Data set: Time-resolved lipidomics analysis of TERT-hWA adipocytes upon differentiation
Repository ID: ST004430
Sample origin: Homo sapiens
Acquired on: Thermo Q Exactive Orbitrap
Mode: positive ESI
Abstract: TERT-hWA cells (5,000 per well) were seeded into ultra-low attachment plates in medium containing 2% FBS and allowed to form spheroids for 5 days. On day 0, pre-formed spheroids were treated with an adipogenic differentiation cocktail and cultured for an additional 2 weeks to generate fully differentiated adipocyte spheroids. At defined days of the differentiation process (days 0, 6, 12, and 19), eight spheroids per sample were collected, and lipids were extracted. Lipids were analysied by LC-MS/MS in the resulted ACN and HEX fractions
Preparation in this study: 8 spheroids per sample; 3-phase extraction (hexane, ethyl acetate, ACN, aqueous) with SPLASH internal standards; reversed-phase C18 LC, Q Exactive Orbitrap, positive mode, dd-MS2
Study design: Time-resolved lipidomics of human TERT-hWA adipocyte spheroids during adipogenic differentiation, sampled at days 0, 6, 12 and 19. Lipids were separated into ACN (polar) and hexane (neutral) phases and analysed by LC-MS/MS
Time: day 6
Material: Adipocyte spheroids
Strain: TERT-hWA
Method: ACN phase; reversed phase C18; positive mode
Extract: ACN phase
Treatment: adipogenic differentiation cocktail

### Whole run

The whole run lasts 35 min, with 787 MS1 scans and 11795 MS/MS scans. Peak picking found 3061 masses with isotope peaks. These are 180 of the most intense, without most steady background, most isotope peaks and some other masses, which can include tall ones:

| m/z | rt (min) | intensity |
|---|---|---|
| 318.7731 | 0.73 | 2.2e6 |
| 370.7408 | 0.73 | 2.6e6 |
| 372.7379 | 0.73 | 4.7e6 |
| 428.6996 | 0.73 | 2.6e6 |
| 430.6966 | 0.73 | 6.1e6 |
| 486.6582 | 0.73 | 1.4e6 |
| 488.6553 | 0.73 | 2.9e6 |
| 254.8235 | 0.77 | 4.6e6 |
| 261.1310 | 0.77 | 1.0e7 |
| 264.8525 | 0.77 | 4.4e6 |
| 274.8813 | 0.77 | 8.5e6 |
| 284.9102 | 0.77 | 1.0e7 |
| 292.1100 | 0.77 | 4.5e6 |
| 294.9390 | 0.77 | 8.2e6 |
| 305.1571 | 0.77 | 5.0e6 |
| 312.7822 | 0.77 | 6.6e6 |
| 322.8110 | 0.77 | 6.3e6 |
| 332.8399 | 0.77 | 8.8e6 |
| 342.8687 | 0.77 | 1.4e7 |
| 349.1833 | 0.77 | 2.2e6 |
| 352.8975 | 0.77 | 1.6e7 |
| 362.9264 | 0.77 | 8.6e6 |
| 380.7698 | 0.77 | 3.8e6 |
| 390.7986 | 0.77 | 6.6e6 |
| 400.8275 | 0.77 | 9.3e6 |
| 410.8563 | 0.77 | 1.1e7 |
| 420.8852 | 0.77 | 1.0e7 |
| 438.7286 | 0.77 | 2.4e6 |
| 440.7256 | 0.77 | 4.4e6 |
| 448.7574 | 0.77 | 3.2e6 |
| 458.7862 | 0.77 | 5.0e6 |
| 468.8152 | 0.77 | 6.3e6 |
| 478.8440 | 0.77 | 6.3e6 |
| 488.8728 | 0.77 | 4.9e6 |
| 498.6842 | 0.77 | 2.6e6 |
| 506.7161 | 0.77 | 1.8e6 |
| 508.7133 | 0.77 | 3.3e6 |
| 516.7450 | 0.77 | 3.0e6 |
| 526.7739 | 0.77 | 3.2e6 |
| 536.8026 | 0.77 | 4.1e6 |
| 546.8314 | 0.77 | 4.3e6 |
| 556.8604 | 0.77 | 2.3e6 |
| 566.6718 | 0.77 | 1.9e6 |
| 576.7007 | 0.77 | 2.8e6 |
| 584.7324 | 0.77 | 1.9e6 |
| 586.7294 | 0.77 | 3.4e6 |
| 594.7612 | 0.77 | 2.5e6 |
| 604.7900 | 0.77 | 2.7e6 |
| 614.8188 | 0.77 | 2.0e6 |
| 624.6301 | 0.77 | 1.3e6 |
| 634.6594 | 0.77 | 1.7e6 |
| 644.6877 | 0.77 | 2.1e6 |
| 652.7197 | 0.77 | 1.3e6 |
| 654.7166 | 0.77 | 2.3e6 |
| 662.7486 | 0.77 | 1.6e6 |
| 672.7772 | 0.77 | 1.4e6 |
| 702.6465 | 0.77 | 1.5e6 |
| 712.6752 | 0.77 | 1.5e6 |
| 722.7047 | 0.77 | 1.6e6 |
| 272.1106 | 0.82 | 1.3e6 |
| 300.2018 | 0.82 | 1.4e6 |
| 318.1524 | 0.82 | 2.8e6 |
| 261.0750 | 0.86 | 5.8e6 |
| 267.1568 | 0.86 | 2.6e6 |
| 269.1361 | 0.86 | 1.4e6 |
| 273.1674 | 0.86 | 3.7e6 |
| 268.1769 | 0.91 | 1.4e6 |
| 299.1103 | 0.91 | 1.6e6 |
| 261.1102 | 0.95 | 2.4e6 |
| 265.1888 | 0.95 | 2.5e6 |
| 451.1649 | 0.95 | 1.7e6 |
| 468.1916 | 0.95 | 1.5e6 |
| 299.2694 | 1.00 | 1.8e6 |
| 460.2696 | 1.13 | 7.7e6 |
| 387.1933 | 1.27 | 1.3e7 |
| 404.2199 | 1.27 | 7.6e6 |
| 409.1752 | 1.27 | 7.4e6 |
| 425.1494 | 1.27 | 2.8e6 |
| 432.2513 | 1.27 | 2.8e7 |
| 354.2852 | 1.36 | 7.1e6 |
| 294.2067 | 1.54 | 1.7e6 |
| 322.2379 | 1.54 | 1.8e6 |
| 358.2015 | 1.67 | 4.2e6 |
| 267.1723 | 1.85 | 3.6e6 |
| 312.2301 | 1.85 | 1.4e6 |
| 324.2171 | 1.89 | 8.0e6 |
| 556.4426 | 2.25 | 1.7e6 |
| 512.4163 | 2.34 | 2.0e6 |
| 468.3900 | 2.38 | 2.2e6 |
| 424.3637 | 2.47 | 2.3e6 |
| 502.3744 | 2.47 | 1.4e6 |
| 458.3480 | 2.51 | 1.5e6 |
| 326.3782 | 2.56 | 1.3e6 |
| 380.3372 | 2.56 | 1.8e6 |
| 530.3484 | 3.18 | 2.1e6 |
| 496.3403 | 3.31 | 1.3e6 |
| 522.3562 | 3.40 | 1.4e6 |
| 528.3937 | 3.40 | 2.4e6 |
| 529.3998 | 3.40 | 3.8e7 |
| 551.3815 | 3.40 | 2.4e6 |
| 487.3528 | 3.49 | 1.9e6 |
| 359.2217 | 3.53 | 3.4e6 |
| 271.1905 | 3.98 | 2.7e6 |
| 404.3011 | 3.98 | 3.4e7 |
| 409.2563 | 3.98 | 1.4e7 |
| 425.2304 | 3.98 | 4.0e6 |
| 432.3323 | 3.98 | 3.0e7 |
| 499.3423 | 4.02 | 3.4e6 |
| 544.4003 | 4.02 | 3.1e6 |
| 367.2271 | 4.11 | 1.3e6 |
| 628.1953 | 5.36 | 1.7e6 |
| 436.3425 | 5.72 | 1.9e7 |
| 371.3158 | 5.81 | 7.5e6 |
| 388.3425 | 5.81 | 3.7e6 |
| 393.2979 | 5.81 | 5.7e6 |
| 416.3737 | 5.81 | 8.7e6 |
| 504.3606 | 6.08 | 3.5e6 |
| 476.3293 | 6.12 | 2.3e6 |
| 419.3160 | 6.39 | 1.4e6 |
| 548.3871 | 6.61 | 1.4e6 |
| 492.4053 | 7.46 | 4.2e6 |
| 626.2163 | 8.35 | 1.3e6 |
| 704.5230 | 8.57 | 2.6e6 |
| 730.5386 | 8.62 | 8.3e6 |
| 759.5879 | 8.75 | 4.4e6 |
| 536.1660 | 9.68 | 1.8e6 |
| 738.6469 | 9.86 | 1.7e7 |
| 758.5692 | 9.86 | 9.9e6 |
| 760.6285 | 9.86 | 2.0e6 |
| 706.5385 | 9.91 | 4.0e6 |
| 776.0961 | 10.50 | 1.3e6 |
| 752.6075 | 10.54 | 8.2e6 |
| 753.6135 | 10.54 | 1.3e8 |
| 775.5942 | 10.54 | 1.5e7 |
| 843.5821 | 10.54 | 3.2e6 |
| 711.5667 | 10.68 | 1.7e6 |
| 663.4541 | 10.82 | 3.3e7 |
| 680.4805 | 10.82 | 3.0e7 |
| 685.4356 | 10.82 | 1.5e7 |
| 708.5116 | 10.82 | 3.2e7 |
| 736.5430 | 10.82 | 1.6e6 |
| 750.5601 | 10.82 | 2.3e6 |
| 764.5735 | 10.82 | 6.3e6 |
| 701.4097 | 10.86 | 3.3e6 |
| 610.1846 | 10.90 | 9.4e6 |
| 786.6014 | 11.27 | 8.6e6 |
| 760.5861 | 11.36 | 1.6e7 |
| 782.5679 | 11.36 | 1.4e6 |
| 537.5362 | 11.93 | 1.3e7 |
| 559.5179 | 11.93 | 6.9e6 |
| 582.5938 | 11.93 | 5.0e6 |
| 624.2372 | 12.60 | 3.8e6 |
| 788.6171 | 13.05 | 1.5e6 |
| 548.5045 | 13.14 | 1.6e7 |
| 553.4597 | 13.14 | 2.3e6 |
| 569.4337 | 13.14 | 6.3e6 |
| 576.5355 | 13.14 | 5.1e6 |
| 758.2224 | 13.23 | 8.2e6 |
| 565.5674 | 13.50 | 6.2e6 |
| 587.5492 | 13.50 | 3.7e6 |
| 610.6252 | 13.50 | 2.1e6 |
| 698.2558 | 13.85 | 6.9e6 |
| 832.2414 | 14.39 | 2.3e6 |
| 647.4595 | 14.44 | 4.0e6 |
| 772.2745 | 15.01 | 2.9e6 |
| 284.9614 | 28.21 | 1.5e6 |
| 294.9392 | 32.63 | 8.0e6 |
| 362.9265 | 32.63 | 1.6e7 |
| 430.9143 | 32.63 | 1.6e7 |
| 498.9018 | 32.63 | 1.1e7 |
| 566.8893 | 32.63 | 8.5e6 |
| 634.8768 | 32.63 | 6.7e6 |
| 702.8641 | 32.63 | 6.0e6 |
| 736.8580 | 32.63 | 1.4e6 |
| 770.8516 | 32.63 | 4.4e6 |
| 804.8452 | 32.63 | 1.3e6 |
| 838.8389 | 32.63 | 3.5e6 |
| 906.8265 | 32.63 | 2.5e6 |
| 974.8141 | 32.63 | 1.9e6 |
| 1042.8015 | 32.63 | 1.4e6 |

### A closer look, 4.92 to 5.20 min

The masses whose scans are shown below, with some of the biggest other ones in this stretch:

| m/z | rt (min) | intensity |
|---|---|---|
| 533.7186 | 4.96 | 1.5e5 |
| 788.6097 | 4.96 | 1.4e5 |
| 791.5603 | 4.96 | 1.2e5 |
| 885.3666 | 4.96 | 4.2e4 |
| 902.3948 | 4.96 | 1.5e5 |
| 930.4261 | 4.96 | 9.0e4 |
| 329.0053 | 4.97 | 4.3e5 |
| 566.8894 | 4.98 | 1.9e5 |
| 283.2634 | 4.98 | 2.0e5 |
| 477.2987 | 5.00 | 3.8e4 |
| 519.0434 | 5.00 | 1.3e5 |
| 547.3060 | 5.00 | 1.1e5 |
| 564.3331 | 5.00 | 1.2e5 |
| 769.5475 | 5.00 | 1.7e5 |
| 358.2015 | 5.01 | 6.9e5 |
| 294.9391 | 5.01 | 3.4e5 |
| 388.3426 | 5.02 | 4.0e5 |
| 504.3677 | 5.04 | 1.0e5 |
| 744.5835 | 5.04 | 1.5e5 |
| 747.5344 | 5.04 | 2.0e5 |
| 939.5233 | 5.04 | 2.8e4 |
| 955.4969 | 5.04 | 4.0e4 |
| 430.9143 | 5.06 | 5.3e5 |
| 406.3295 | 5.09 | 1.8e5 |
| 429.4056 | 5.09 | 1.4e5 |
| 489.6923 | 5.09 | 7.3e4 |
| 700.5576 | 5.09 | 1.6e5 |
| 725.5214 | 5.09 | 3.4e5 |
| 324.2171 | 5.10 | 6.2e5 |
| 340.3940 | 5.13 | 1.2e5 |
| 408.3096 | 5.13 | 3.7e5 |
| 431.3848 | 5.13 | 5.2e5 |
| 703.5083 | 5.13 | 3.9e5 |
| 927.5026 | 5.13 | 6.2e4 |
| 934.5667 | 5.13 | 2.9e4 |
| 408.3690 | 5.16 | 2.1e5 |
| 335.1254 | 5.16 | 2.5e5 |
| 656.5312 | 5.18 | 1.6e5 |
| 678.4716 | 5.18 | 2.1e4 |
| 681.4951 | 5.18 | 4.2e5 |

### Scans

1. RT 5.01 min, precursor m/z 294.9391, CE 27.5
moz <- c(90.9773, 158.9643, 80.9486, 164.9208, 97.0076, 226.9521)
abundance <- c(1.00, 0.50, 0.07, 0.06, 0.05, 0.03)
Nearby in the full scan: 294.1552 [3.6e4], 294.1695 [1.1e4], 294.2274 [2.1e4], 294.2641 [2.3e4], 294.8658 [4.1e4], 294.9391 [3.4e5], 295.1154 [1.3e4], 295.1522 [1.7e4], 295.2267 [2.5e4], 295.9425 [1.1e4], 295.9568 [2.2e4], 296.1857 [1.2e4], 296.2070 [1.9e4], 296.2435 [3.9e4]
Reads as salt cluster ion. (p = 0.80)

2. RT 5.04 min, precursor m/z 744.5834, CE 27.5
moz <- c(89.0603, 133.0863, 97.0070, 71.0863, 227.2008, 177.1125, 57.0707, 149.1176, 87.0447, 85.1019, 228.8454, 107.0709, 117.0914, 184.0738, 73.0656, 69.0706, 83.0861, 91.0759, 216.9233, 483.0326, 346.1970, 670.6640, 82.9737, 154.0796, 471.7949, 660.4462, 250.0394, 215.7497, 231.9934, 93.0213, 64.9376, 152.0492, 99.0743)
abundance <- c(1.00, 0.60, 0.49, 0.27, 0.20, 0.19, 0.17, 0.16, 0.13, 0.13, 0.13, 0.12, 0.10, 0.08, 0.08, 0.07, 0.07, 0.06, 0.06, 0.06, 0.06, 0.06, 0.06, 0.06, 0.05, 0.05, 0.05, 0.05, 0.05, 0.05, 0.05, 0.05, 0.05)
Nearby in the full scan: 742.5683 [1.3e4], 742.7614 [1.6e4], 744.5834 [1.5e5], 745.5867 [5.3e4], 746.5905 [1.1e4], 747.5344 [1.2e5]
[M+NH4]+ of C38H78O12; a weak lead is CCCCCCCCCCCCCCCCOCCOCCOCCOCCOCCOCCOCCOCCOCCOCCOCCO or something close to it. (p = 0.52).
Annotated peaks: 57.0707: C4H9+; 69.0706: C5H9+; 71.0863: C5H11+; 73.0656: C4H9O+; 83.0861: C6H11+; 85.1019: C6H13+; 87.0447: C4H7O2+; 89.0603: C4H9O2+; 91.0759: C4H11O2+; 107.0709: C4H11O3+; 117.0914: C6H13O2+; 133.0863: C6H13O3+; 149.1176: C7H17O3+; 152.0492: C11H6N+; 177.1125: C8H17O4+; 227.2008: C14H27O2+
Chance of each structure for C38H78O12 [M+NH4]+: CCCCCCCCCCCCCCCCOCCOCCOCCOCCOCCOCCOCCOCCOCCOCCOCCO: 38%; CCCCCCCCCCOCCOCCOCCOCCOCCOCCOCCOCCOCCOCCOCCOCCCCCC: 8%; something else: 54%

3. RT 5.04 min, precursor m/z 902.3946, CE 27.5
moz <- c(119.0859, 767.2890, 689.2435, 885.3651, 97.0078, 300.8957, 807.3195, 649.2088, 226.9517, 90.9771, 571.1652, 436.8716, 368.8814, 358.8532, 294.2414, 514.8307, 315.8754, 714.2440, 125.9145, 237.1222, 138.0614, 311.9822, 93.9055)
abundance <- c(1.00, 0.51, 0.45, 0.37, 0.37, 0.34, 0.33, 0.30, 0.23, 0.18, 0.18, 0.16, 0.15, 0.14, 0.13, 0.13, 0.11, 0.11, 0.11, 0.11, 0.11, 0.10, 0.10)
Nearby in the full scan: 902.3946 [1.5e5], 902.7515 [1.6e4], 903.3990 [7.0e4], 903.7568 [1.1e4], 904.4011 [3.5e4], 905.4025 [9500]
Ion formula probably C53H62NO8P2+. Another ion of the same compound would help confirm this.

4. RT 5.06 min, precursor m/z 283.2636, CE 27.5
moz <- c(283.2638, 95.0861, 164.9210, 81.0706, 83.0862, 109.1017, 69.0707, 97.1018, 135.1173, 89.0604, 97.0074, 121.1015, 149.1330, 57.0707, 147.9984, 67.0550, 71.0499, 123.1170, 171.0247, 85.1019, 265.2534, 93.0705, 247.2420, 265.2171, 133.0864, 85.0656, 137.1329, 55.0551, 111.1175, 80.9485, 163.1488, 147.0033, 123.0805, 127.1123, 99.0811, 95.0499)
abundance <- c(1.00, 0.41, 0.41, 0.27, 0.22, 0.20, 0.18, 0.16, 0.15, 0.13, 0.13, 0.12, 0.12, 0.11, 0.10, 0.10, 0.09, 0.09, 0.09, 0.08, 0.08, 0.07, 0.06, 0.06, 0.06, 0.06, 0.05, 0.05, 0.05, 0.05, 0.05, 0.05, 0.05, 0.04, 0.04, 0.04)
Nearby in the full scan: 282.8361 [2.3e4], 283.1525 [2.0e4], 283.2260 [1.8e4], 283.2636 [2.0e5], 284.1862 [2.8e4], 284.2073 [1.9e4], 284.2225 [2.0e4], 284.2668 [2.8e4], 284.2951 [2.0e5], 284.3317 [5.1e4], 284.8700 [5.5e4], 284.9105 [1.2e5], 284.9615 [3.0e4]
Ion C18H35O2+, likely [M+H]+ of C18H34O2; structure open. (p = 0.92).
Annotated peaks: 55.0551: C4H7+; 57.0707: C4H9+; 67.0550: C5H7+; 69.0707: C5H9+; 71.0499: C4H7O+; 81.0706: C6H9+; 83.0862: C6H11+; 85.0656: C5H9O+; 85.1019: C6H13+; 93.0705: C7H9+; 95.0499: C6H7O+; 95.0861: C7H11+; 97.1018: C7H13+; 99.0811: C6H11O+; 109.1017: C8H13+; 111.1175: C8H15+; 121.1015: C9H13+; 123.0805: C8H11O+; 123.1170: C9H15+; 127.1123: C8H15O+; 135.1173: C10H15+; 137.1329: C10H17+; 149.1330: C11H17+; 247.2420: C18H31+; 265.2534: C18H33O+; 283.2638: C18H35O2+ (precursor)

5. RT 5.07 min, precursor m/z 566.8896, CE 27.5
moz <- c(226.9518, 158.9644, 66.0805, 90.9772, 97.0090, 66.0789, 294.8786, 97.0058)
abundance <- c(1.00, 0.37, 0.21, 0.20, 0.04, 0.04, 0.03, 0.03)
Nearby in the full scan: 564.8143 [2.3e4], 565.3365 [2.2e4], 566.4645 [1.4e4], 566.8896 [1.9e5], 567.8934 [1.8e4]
Reads as salt cluster ion. (p = 0.80)

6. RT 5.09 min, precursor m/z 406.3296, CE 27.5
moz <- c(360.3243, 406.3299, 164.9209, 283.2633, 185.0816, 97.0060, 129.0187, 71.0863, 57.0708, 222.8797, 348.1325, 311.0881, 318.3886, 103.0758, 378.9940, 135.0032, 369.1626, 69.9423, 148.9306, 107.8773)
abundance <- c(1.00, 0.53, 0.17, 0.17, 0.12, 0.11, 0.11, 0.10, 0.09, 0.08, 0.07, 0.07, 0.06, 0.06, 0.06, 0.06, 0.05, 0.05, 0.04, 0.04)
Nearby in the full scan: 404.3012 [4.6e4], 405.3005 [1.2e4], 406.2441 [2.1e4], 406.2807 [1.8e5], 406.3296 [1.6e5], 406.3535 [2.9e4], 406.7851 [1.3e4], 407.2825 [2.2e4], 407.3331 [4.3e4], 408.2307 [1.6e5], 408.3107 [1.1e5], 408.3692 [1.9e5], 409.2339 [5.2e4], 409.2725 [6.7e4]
Ion C23H45NNaO3+, likely [M+Na]+ of C23H45NO3; structure open. Another ion of the same compound would help confirm this. (p = 0.78) The spectrum may be mixed.
Annotated peaks: 57.0708: C4H9+; 71.0863: C5H11+; 103.0758: C5H11O2+; 283.2633: C18H35O2+; 360.3243: C22H43NNaO+; 406.3299: C23H45NNaO3+ (precursor)

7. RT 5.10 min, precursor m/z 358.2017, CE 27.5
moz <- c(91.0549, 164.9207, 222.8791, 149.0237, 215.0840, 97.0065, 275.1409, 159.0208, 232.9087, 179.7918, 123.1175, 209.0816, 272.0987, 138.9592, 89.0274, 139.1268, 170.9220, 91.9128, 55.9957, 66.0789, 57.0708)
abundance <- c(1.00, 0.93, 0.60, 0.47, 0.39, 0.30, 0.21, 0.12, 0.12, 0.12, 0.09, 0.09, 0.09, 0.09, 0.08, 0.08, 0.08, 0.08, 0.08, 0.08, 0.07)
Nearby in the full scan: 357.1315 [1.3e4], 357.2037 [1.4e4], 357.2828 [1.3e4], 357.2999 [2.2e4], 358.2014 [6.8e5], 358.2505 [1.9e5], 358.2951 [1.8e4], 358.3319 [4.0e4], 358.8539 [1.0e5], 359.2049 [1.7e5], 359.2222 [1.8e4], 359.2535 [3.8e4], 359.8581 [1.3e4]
Ion formula probably C21H28NO4+. The call may need more than this one scan. Much of the strong signal is not assigned to this ion.

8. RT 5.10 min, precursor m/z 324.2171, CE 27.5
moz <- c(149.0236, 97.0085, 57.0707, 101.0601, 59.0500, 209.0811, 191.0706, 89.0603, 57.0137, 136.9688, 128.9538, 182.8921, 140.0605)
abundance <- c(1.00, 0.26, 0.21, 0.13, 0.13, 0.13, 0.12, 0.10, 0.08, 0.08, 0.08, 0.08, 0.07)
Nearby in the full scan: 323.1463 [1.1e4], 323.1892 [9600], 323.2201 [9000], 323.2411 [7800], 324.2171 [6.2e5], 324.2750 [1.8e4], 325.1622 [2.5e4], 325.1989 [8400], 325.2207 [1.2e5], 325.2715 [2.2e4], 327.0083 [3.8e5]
Ion C18H30NO4+, likely [M+NH4]+ of C18H26O4; structure open. (p = 0.73).
Annotated peaks: 57.0707: C4H9+; 59.0500: C3H7O+; 101.0601: C5H9O2+; 149.0236: C8H5O3+; 209.0811: C11H13O4+
Chance of each structure for C18H26O4 [M+NH4]+: 2-O-heptyl 1-O-propyl benzene-1,2-dicarboxylate, CCCCCCCOC(=O)c1ccccc1C(=O)OCCC: 16%; CCCOC(=O)c1ccccc1C(=O)OC(C(C)C)C(C)C: 6%; 4-O-heptyl 1-O-propyl benzene-1,4-dicarboxylate, CCCCCCCOC(=O)c1ccc(C(=O)OCCC)cc1: 5%; 3-O-heptyl 1-O-propyl benzene-1,3-dicarboxylate, CCCCCCCOC(=O)c1cccc(C(=O)OCCC)c1: 3%; something else: 70%

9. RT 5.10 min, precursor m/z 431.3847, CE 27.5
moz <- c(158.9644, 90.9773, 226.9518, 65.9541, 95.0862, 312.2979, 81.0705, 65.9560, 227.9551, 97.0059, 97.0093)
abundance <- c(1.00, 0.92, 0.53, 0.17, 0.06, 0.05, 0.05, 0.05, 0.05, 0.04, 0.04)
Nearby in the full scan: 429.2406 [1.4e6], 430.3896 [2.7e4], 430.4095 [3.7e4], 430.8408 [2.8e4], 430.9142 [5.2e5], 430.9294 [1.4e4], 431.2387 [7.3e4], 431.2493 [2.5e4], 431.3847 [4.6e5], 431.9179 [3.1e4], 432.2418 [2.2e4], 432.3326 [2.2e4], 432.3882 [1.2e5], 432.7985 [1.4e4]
Low-mass fragments fit 95.0862 C7H11+, 81.0705 C6H9+. The spectrum may be mixed.

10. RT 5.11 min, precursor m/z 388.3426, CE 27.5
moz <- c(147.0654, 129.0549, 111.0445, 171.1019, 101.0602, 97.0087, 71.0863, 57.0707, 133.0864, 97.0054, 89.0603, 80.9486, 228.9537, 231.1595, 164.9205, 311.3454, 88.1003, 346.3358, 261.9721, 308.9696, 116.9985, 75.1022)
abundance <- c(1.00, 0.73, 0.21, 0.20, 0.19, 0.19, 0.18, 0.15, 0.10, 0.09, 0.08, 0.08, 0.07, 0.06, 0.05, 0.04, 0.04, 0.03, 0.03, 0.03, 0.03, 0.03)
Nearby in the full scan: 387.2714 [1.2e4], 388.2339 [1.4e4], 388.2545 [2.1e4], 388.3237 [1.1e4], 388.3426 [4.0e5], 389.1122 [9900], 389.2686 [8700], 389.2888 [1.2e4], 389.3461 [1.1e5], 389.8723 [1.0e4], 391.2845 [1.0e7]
Best structure, with high confidence: Di(2-ethylhexyl) adipate, CCCCC(CC)COC(=O)CCCCC(=O)OCC(CC)CCCC (C22H42O4, [M+NH4]+). (p = 0.90).
Annotated peaks: 57.0707: C4H9+ (piece *CCCC); 71.0863: C5H11+; 101.0602: C5H9O2+; 111.0445: C6H7O2+; 129.0549: C6H9O3+; 147.0654: C6H11O4+; 171.1019: C9H15O3+; 231.1595: C12H23O4+
Chance of each structure for C22H42O4 [M+NH4]+: Di(2-ethylhexyl) adipate, CCCCC(CC)COC(=O)CCCCC(=O)OCC(CC)CCCC: 90%; something else: 10%

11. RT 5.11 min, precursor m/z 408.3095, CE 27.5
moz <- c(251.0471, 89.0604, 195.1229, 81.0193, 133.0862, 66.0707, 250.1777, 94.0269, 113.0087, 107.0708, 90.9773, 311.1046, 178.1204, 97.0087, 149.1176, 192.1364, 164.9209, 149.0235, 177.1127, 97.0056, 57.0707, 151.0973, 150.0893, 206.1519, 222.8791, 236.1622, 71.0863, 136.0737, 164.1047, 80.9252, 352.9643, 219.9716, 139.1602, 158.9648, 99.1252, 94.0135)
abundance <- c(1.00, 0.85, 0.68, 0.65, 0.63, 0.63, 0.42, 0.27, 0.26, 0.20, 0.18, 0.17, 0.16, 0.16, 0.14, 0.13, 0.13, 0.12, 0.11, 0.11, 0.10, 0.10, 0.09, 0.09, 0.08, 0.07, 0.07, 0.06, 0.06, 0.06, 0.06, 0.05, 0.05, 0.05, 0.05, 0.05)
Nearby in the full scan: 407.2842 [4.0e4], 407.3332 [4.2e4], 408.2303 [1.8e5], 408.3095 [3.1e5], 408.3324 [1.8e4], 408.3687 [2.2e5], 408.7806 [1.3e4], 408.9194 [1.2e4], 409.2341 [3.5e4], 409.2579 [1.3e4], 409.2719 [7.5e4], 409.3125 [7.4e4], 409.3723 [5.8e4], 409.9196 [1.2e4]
Low-mass fragments fit 151.0973 C6H15O4+, 149.1176 C7H17O3+, 133.0862 C6H13O3+, 107.0708 C4H11O3+, 89.0604 C4H9O2+. Often a marker: 133.0862 (polyethylene glycol unit), 89.0604 (polyethylene glycol unit); isomers are possible. The spectrum may be mixed.

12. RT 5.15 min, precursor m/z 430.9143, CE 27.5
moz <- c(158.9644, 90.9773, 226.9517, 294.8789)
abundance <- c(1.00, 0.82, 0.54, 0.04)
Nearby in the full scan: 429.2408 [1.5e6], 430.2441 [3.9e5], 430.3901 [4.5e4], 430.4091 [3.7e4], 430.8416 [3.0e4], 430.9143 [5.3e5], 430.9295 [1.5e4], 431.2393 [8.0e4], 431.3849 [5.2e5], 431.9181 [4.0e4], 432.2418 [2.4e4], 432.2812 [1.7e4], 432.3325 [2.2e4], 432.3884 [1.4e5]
Reads as salt cluster ion. (p = 0.84) The spectrum may be mixed.

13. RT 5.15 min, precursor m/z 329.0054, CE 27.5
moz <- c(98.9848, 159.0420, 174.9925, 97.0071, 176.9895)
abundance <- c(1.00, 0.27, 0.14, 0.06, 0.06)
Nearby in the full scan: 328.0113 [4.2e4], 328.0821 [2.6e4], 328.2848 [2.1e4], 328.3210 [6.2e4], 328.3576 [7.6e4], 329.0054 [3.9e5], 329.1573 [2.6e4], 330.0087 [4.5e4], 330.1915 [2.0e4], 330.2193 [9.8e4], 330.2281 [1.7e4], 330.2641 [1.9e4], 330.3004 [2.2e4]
Ion formula probably C9H19Cl3O4P+. What was isolated is the M+2 isotope of that ion.

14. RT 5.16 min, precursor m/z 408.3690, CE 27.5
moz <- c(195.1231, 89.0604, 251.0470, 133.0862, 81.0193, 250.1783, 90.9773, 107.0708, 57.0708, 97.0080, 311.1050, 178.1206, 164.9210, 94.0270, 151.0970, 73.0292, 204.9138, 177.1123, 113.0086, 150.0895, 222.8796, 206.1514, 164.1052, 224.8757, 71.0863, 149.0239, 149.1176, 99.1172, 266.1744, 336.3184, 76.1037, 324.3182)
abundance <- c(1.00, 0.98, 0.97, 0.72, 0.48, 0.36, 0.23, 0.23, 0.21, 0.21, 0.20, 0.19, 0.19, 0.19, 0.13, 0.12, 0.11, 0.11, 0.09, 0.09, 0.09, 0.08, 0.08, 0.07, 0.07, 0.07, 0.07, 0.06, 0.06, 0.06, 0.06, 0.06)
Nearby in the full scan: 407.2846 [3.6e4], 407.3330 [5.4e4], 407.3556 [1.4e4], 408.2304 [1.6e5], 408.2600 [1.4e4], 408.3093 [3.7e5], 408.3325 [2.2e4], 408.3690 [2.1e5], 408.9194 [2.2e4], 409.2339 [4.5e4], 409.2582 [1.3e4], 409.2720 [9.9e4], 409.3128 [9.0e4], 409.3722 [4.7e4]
Ion formula probably C22H50NO5+. (p = 0.64) The spectrum may be mixed.
Annotated peaks: 57.0708: C4H9+; 71.0863: C5H11+; 73.0292: C3H5O2+; 99.1172: C7H15+; 107.0708: C4H11O3+; 149.1176: C7H17O3+; 151.0970: C6H15O4+; 195.1231: C8H19O5+
Chance of each structure for C22H46O5 [M+NH4]+: 2-[2-[2-(2-tetradecoxyethoxy)ethoxy]ethoxy]ethanol, CCCCCCCCCCCCCCOCCOCCOCCOCCO: 39%; CCCCCCCCCCCCC(C)OCCOCCOCCOCCO (in silico): 3%; something else: 58%

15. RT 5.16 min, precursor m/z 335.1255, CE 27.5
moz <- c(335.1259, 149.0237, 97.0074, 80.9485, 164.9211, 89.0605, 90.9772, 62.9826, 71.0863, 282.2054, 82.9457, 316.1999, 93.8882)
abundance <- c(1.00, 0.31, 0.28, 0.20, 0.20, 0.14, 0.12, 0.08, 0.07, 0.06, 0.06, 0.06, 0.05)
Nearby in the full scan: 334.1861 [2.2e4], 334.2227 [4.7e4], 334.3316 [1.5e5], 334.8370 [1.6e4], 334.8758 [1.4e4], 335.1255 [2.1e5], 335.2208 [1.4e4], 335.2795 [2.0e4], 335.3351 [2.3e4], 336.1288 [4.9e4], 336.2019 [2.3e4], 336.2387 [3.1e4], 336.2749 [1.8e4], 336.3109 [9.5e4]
Ion formula C19H20NaO4+; adduct and structure open. Another ion of the same compound would help confirm this.

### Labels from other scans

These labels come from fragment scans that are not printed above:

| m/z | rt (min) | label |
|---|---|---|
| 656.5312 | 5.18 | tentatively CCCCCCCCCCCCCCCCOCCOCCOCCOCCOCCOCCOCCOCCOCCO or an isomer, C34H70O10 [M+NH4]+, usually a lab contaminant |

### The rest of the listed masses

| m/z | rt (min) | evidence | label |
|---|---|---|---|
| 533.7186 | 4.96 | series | probably a PEG-type polymer or detergent, one of a series with steps of C2H4O |
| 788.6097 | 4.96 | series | probably a PEG-type polymer or detergent, one of a series with steps of C2H4O |
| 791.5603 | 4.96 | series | probably a PEG-type polymer or detergent, one of a series with steps of C2H4O |
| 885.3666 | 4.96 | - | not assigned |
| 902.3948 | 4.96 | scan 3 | tentatively C53H62NO8P2+ |
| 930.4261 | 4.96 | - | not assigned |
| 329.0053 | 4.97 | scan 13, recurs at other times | perhaps an isotope peak of C9H19Cl3O4P+ (perhaps background, or a peak's tail) |
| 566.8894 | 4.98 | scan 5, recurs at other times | probably a salt cluster ion (perhaps background, or a peak's tail) |
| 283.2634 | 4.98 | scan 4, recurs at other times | probably C18H34O2 [M+H]+ (perhaps background, or a peak's tail) |
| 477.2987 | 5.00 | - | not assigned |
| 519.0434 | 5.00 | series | probably a PEG-type polymer or detergent, one of a series with steps of C2H4O |
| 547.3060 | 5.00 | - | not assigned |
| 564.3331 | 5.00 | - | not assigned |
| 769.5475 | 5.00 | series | probably a PEG-type polymer or detergent, one of a series with steps of C2H4O |
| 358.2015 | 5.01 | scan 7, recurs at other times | tentatively C21H28NO4+ (the spectrum may be mixed) (perhaps background, or a peak's tail) |
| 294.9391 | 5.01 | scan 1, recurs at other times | probably a salt cluster ion (perhaps background, or a peak's tail) |
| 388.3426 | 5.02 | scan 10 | Di(2-ethylhexyl) adipate, C22H42O4 [M+NH4]+, usually a lab contaminant |
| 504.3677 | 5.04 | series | probably a PEG-type polymer or detergent, one of a series with steps of C2H4O |
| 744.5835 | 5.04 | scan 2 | tentatively CCCCCCCCCCCCCCCCOCCOCCOCCOCCOCCOCCOCCOCCOCCOCCOCCO or an isomer, C38H78O12 [M+NH4]+, usually a lab contaminant |
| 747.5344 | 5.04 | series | probably a PEG-type polymer or detergent, one of a series with steps of C2H4O |
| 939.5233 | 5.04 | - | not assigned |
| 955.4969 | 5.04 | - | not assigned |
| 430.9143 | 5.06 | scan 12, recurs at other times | probably a salt cluster ion (perhaps background, or a peak's tail) |
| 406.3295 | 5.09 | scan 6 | probably C23H45NO3 [M+Na]+ (the spectrum may be mixed) |
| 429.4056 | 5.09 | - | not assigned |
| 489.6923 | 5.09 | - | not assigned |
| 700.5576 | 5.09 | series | probably a PEG-type polymer or detergent, one of a series with steps of C2H4O |
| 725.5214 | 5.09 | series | probably a PEG-type polymer or detergent, one of a series with steps of C2H4O |
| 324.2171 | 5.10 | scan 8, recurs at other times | probably C18H26O4 [M+NH4]+ (perhaps background, or a peak's tail) |
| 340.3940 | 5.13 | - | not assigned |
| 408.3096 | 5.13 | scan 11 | not assigned |
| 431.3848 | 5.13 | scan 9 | not assigned |
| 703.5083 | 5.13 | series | probably a PEG-type polymer or detergent, one of a series with steps of C2H4O |
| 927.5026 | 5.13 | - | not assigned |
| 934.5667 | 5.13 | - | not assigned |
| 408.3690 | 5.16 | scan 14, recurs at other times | tentatively C22H50NO5+ (the spectrum may be mixed) (perhaps background, or a peak's tail) |
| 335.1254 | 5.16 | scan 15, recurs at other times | probably C19H20NaO4+ (perhaps background, or a peak's tail) |
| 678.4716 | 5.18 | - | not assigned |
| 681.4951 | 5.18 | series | probably a PEG-type polymer or detergent, one of a series with steps of C2H4O |